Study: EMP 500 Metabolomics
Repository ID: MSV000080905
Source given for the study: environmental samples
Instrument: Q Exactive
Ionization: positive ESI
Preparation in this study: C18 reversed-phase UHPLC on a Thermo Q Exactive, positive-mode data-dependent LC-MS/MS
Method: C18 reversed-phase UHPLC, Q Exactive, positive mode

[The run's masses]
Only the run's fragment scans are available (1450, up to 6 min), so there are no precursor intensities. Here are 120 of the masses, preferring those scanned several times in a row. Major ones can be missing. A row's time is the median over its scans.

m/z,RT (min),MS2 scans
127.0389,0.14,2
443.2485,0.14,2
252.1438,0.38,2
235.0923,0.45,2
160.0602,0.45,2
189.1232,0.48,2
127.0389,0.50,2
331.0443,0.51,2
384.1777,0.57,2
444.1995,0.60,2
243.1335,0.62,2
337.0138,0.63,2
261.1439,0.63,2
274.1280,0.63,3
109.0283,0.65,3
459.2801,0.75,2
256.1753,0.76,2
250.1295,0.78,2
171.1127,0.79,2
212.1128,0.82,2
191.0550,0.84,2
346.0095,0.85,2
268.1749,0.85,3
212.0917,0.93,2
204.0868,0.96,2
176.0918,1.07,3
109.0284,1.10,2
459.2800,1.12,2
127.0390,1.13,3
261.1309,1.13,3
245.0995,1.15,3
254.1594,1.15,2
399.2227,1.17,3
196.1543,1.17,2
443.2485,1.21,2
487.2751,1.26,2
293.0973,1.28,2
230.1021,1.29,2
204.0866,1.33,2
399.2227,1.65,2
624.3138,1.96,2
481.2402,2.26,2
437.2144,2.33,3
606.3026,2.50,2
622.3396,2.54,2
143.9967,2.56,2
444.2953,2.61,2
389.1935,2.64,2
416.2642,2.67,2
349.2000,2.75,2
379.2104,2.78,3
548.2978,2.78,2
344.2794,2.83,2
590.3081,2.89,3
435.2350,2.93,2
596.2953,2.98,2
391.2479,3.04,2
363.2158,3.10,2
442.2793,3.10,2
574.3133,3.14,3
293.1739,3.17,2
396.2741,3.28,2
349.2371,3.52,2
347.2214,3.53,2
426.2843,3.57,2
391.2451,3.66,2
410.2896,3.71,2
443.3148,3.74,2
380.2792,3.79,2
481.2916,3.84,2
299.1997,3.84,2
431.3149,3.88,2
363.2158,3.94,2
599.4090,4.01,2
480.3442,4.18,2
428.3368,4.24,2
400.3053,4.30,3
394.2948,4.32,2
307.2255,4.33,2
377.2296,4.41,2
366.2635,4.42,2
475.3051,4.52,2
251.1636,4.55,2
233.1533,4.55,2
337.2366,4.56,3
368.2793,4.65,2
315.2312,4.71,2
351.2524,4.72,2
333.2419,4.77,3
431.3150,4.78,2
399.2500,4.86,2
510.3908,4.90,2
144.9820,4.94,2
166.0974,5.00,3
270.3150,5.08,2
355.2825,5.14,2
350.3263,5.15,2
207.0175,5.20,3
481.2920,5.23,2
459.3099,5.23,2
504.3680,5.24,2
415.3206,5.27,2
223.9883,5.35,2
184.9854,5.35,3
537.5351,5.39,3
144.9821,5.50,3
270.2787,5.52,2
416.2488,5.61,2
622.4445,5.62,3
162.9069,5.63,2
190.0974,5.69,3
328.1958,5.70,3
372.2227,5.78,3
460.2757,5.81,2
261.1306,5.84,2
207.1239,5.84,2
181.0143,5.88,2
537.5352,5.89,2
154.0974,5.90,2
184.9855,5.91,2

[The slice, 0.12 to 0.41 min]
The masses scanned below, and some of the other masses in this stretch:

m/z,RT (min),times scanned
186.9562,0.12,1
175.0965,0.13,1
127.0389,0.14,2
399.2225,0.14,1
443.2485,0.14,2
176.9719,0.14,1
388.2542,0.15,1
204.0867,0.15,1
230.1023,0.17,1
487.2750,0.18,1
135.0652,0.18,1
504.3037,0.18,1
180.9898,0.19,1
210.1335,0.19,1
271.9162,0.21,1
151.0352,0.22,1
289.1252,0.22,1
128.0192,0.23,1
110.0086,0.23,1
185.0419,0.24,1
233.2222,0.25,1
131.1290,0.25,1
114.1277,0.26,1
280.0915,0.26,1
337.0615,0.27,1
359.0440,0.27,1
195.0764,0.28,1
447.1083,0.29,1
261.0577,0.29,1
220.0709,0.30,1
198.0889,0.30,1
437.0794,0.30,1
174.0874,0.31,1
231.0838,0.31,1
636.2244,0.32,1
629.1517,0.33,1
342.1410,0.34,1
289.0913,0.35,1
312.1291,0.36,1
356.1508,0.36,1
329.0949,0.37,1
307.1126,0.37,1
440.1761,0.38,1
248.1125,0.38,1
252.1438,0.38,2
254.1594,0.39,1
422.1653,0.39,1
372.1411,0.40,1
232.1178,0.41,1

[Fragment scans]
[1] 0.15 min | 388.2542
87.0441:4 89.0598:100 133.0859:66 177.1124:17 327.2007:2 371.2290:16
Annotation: [M+NH4]+ of C16H34O9: Octaethylene glycol, OCCOCCOCCOCCOCCOCCOCCOCCO. Likely class: Organooxygen compounds.
Structure candidates for C16H34O9 [M+NH4]+, most likely first:
- Octaethylene glycol, OCCOCCOCCOCCOCCOCCOCCOCCO, p=90%
- something else, p=10%
Annotated peaks:
- 89.0598 = C4H9O2+
- 133.0859 = C6H13O3+
- 177.1124 = C8H17O4+
- 371.2290 = C16H35O9+ (loss of NH3)

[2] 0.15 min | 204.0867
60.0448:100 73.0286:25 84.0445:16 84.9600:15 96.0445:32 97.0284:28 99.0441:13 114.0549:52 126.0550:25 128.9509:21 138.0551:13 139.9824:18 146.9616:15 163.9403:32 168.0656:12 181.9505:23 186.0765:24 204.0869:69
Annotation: Composition C8H14NO5+; not identified further.
Annotated peaks:
- 60.0448 = C2H6NO+ (loss of C6H8O4)
- 73.0286 = C3H5O2+ (loss of C5H9NO3)
- 84.0445 = C4H6NO+ (loss of C4H8O4)
- 96.0445 = C5H6NO+ (loss of C3H8O4)
- 97.0284 = C5H5O2+ (loss of C3H9NO3)
- 99.0441 = C5H7O2+ (loss of C3H7NO3)
- 114.0549 = C5H8NO2+ (loss of C3H6O3)
- 126.0550 = C6H8NO2+ (loss of C2H6O3)
- 138.0551 = C7H8NO2+
- 168.0656 = C8H10NO3+ (loss of 2 H2O)
- 186.0765 = C8H12NO4+ (loss of H2O)
- 204.0869 = C8H14NO5+ precursor

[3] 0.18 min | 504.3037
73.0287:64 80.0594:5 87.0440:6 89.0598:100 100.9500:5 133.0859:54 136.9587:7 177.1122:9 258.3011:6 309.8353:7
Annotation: Ion C21H46NO12+, likely [M+NH4]+ of C21H42O12; structure open. Likely class: Carboxylic acids and derivatives.
Annotated peaks:
- 73.0287 = C3H5O2+
- 87.0440 = C4H7O2+
- 89.0598 = C4H9O2+
- 133.0859 = C6H13O3+
- 177.1122 = C8H17O4+

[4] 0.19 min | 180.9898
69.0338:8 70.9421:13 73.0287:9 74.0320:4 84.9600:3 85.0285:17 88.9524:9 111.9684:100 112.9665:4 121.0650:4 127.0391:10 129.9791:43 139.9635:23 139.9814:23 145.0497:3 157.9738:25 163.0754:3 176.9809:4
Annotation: Likely inorganic or metal-containing ion.

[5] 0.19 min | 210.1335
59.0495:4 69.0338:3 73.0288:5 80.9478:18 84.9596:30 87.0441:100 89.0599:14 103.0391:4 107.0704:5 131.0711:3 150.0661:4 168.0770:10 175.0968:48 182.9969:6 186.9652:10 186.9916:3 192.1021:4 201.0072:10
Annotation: Ion C8H20NO5+, likely [M+NH4]+ of C8H16O5; structure open.
Structure candidates for C8H16O5 [M+NH4]+, most likely first:
- 2-[2-[2-(2-hydroxyethoxy)ethoxy]ethoxy]acetaldehyde, O=CCOCCOCCOCCO, p=18%
- 2-(2-hydroxyethoxy)ethyl 4-hydroxybutanoate, O=C(CCCO)OCCOCCO, p=13%
- something else, p=69%
Annotated peaks:
- 59.0495 = C3H7O+ (loss of C5H13NO4)
- 73.0288 = C3H5O2+
- 87.0441 = C4H7O2+
- 89.0599 = C4H9O2+ (loss of C4H11NO3)
- 107.0704 = C4H11O3+ (loss of C4H9NO2)
- 175.0968 = C8H15O4+ (loss of H2O + NH3)

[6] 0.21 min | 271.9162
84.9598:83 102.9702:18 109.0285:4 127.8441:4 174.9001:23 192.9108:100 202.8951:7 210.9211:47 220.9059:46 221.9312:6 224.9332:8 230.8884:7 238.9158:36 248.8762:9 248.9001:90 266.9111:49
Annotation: Likely inorganic or metal-containing ion.

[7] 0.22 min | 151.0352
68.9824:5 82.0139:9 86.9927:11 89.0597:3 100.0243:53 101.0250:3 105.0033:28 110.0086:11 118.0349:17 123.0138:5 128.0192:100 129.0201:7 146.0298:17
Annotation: Likely magnesium adduct ion: MgC5H7N2O2+.

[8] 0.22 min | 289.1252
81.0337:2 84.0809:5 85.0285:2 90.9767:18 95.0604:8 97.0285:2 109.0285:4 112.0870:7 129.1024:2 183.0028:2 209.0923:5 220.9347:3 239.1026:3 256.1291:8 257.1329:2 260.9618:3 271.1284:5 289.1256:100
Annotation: Small ions: 112.0870 C5H10N3+, 109.0285 C6H5O2+, 97.0285 C5H5O2+, 95.0604 C5H7N2+, 85.0285 C4H5O2+, 84.0809 C5H10N+, 81.0337 C5H5O+.

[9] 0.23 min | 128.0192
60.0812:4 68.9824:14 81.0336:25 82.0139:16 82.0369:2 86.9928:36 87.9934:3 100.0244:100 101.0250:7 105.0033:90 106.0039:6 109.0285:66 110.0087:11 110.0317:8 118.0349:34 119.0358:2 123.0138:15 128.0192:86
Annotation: Likely magnesium adduct ion: MgC3H6NO3+.

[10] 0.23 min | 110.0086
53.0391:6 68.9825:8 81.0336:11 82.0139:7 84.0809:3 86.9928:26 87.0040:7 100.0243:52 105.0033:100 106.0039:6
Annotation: Likely magnesium adduct ion: MgC3H4NO2+.

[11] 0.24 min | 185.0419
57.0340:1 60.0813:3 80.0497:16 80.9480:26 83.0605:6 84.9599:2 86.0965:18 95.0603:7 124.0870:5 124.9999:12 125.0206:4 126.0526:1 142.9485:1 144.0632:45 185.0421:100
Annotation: Small ions: 80.0497 C5H6N+.

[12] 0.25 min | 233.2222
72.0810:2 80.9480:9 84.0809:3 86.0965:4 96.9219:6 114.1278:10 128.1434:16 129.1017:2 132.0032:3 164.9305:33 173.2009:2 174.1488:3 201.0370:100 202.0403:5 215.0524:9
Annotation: Small ions: 128.1434 C8H18N+, 114.1278 C7H16N+.

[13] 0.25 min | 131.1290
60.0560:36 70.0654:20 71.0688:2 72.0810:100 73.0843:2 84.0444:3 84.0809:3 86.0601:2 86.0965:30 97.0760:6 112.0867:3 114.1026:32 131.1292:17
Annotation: Tentative: Agmatine (C5H14N4, [M+H]+), N=C(N)NCCCCN, or a close isomer. Class: Organic nitrogen compounds > Organonitrogen compounds.
Annotated peaks:
- 72.0810 = C4H10N+ (loss of CH5N3)
- 114.1026 = C5H12N3+ (loss of NH3)
- 131.1292 = C5H15N4+ precursor

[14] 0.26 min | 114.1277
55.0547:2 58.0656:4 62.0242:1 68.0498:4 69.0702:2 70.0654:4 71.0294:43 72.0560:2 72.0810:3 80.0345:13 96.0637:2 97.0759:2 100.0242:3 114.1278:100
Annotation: Composition C7H16N+; not identified further.

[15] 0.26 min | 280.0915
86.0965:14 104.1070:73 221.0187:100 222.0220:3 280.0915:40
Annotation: [M+Na]+ of C8H20NO6P: Glycero-3-phosphocholine, C[N+](C)(C)CCOP(=O)([O-])OCC(O)CO. Likely class: Glycerophospholipids.
Structure candidates for C8H20NO6P [M+Na]+, most likely first:
- Glycero-3-phosphocholine, C[N+](C)(C)CCOP(=O)([O-])OCC(O)CO, p=98%
- something else, p=2%
Annotated peaks:
- 86.0965 = C5H12N+ (loss of C3H8NaO6P)
- 104.1070 = C5H14NO+ choline
- 221.0187 = C5H11NaO6P+ (loss of C3H9N)
- 280.0915 = C8H20NNaO6P+ precursor

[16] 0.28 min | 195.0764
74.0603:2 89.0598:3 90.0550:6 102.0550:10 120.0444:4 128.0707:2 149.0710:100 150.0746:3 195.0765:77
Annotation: Ion C9H11N2O3+, likely [M+H]+ of C9H10N2O3; structure open.
Annotated peaks:
- 90.0550 = C3H8NO2+ (loss of C6H3NO)
- 102.0550 = C4H8NO2+ (loss of C5H3NO)
- 149.0710 = C8H9N2O+ (loss of CH2O2)
- 195.0765 = C9H11N2O3+ precursor

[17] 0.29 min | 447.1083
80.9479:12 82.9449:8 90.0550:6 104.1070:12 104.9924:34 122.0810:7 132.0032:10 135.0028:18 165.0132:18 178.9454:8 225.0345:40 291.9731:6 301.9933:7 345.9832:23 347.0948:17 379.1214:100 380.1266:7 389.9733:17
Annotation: Small ions: 122.0810 C4H12NO3+, 104.1070 C5H14NO+, 90.0550 C3H8NO2+.

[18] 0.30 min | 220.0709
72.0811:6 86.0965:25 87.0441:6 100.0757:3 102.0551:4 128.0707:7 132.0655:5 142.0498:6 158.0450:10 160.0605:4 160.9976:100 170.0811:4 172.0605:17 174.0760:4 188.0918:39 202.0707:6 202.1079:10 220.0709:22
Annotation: Composition C6H16NNaO4P+; not identified further. Another ion of the same compound would help confirm this.
Annotated peaks:
- 72.0811 = C4H10N+ (loss of C2H6NaO4P)
- 86.0965 = C5H12N+ (loss of CH4NaO4P)
- 160.9976 = C3H7NaO4P+ (loss of C3H9N)
- 220.0709 = C6H16NNaO4P+ precursor

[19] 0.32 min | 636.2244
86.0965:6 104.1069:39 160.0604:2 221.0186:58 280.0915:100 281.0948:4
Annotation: Small ions: 104.1069 C5H14NO+, 86.0965 C5H12N+.

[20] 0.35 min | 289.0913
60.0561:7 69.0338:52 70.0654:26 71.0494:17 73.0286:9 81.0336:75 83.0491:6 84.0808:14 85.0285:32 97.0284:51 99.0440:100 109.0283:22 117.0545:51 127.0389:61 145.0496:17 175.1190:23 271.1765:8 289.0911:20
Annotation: Precursor loses C6H10O5 to 127.0389, C6H12O6 to 109.0283. Small ions: 127.0389 C6H7O3+, 117.0545 C5H9O3+, 109.0283 C6H5O2+, 99.0440 C5H7O2+, 97.0284 C5H5O2+, 85.0285 C4H5O2+, 84.0808 C5H10N+, 83.0491 C5H7O+, 81.0336 C5H5O+, 73.0286 C3H5O2+, 71.0494 C4H7O+, 70.0654 C4H8N+, 69.0338 C4H5O+.

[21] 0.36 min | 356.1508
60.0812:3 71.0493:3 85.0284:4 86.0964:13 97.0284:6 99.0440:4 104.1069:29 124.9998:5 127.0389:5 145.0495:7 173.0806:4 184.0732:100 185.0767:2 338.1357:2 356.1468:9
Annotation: Small ions: 104.1069 C5H14NO+, 97.0284 C5H5O2+, 86.0964 C5H12N+.

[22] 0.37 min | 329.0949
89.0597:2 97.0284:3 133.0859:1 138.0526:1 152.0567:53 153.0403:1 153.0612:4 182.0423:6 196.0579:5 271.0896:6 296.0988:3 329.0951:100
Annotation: Composition C11H18N2NaO8+; not identified further. Another ion of the same compound would help confirm this.

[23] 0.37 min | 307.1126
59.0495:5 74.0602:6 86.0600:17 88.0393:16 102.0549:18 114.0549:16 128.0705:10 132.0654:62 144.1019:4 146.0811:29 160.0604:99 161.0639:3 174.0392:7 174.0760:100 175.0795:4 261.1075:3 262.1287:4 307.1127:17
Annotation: Ion C11H19N2O8+, likely [M+H]+ of C11H18N2O8; structure open. Likely class: Carboxylic acids and derivatives.
Structure candidates for C11H18N2O8 [M+H]+, most likely first:
- CC(C(=O)O)N(CCN(CC(=O)O)CC(=O)O)CC(=O)O, p=14%
- COC(=O)CN(CCN(CC(=O)O)CC(=O)O)CC(=O)O (in silico), p=4%
- CC(CN(CC(=O)O)CC(=O)O)N(CC(=O)O)CC(=O)O, p=3%
- something else, p=79%
Annotated peaks:
- 59.0495 = C3H7O+
- 74.0602 = C3H8NO+
- 86.0600 = C4H8NO+
- 88.0393 = C3H6NO2+
- 102.0549 = C4H8NO2+
- 114.0549 = C5H8NO2+ (loss of C6H11NO6)
- 128.0705 = C6H10NO2+ (loss of C5H9NO6)
- 132.0654 = C5H10NO3+ (loss of C6H9NO5)
- 144.1019 = C7H14NO2+ (loss of C4H5NO6)
- 146.0811 = C6H12NO3+ (loss of C5H7NO5)
- 160.0604 = C6H10NO4+ (loss of C5H9NO4)
- 174.0392 = C6H8NO5+ (loss of C5H11NO3)
- 174.0760 = C7H12NO4+ (loss of C4H7NO4)
- 307.1127 = C11H19N2O8+ precursor

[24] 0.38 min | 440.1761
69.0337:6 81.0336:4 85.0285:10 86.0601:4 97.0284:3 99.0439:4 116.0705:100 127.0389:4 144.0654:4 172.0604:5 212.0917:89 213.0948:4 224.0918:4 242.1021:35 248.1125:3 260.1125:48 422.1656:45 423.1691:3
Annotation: Composition C17H30NO12+; not identified further.
Annotated peaks:
- 69.0337 = C4H5O+
- 85.0285 = C4H5O2+
- 116.0705 = C5H10NO2+
- 172.0604 = C7H10NO4+
- 212.0917 = C10H14NO4+
- 242.1021 = C11H16NO5+ (loss of C6H14O7)
- 260.1125 = C11H18NO6+ (loss of C6H12O6)
- 422.1656 = C17H28NO11+ (loss of H2O)

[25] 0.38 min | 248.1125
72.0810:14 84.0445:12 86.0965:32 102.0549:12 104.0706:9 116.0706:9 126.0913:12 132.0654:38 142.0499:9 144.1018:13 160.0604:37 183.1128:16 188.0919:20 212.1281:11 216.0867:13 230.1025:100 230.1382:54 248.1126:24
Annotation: Ion C10H18NO6+, likely [M+H]+ of C10H17NO6; structure open.
Annotated peaks:
- 72.0810 = C4H10N+ (loss of C6H8O6)
- 84.0445 = C4H6NO+ (loss of C6H12O5)
- 86.0965 = C5H12N+ (loss of C5H6O6)
- 102.0549 = C4H8NO2+ (loss of C6H10O4)
- 104.0706 = C4H10NO2+ (loss of C6H8O4)
- 116.0706 = C5H10NO2+ (loss of C5H8O4)
- 126.0913 = C7H12NO+ (loss of C3H6O5)
- 132.0654 = C5H10NO3+ (loss of C5H8O3)
- 142.0499 = C6H8NO3+ (loss of C4H10O3)
- 144.1018 = C7H14NO2+ (loss of C3H4O4)
- 160.0604 = C6H10NO4+ (loss of C4H8O2)
- 188.0919 = C8H14NO4+ (loss of C2H4O2)
- 216.0867 = C9H14NO5+ (loss of CH4O)
- 230.1025 = C10H16NO5+ (loss of H2O)
- 248.1126 = C10H18NO6+ precursor

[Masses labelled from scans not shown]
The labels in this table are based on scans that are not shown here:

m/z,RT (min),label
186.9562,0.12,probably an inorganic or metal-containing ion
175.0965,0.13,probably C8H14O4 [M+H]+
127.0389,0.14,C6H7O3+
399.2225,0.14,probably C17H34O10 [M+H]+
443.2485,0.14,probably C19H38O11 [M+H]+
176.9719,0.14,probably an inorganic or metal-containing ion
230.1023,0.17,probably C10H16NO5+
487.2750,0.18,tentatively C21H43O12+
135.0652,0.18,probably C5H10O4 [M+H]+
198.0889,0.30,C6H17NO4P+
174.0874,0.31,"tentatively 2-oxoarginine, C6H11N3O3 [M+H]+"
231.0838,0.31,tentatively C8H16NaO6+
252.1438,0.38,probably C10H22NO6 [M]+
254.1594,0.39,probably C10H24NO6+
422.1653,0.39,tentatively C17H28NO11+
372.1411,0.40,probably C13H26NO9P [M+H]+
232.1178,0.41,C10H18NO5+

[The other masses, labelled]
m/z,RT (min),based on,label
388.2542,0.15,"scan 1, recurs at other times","Octaethylene glycol, C16H34O9 [M+NH4]+, usually a lab contaminant (perhaps background, or a peak's tail)"
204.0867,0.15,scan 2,C8H14NO5+
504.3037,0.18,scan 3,probably C21H42O12 [M+NH4]+
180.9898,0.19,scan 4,probably an inorganic or metal-containing ion
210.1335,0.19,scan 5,probably C8H16O5 [M+NH4]+
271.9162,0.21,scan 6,probably an inorganic or metal-containing ion
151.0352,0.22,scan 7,probably a magnesium adduct ion
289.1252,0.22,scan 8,unknown
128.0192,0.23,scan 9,probably a magnesium adduct ion
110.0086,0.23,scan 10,probably a magnesium adduct ion
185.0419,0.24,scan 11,unknown
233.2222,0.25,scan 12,unknown
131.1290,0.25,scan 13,"tentatively Agmatine or an isomer, C5H14N4 [M+H]+"
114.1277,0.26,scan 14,probably C7H16N+
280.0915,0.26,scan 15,"Glycero-3-phosphocholine, C8H20NO6P [M+Na]+"
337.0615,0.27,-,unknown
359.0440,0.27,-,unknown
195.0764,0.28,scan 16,probably C9H10N2O3 [M+H]+
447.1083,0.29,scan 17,unknown
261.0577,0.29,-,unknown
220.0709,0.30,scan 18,probably C6H16NNaO4P+
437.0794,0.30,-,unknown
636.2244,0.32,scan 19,unknown
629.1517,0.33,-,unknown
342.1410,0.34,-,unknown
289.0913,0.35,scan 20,unknown
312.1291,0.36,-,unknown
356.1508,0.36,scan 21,unknown
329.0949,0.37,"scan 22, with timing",probably [M+Na]+ of the molecule that gives 307.1126 (C11H18N2O8)
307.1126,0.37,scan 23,probably C11H18N2O8 [M+H]+
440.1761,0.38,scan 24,C17H30NO12+
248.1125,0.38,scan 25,probably C10H17NO6 [M+H]+

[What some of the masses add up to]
- At 0.37 min, 2 masses probably come from one molecule, C11H18N2O8: 307.1126 [M+H]+ and 329.0949 [M+Na]+.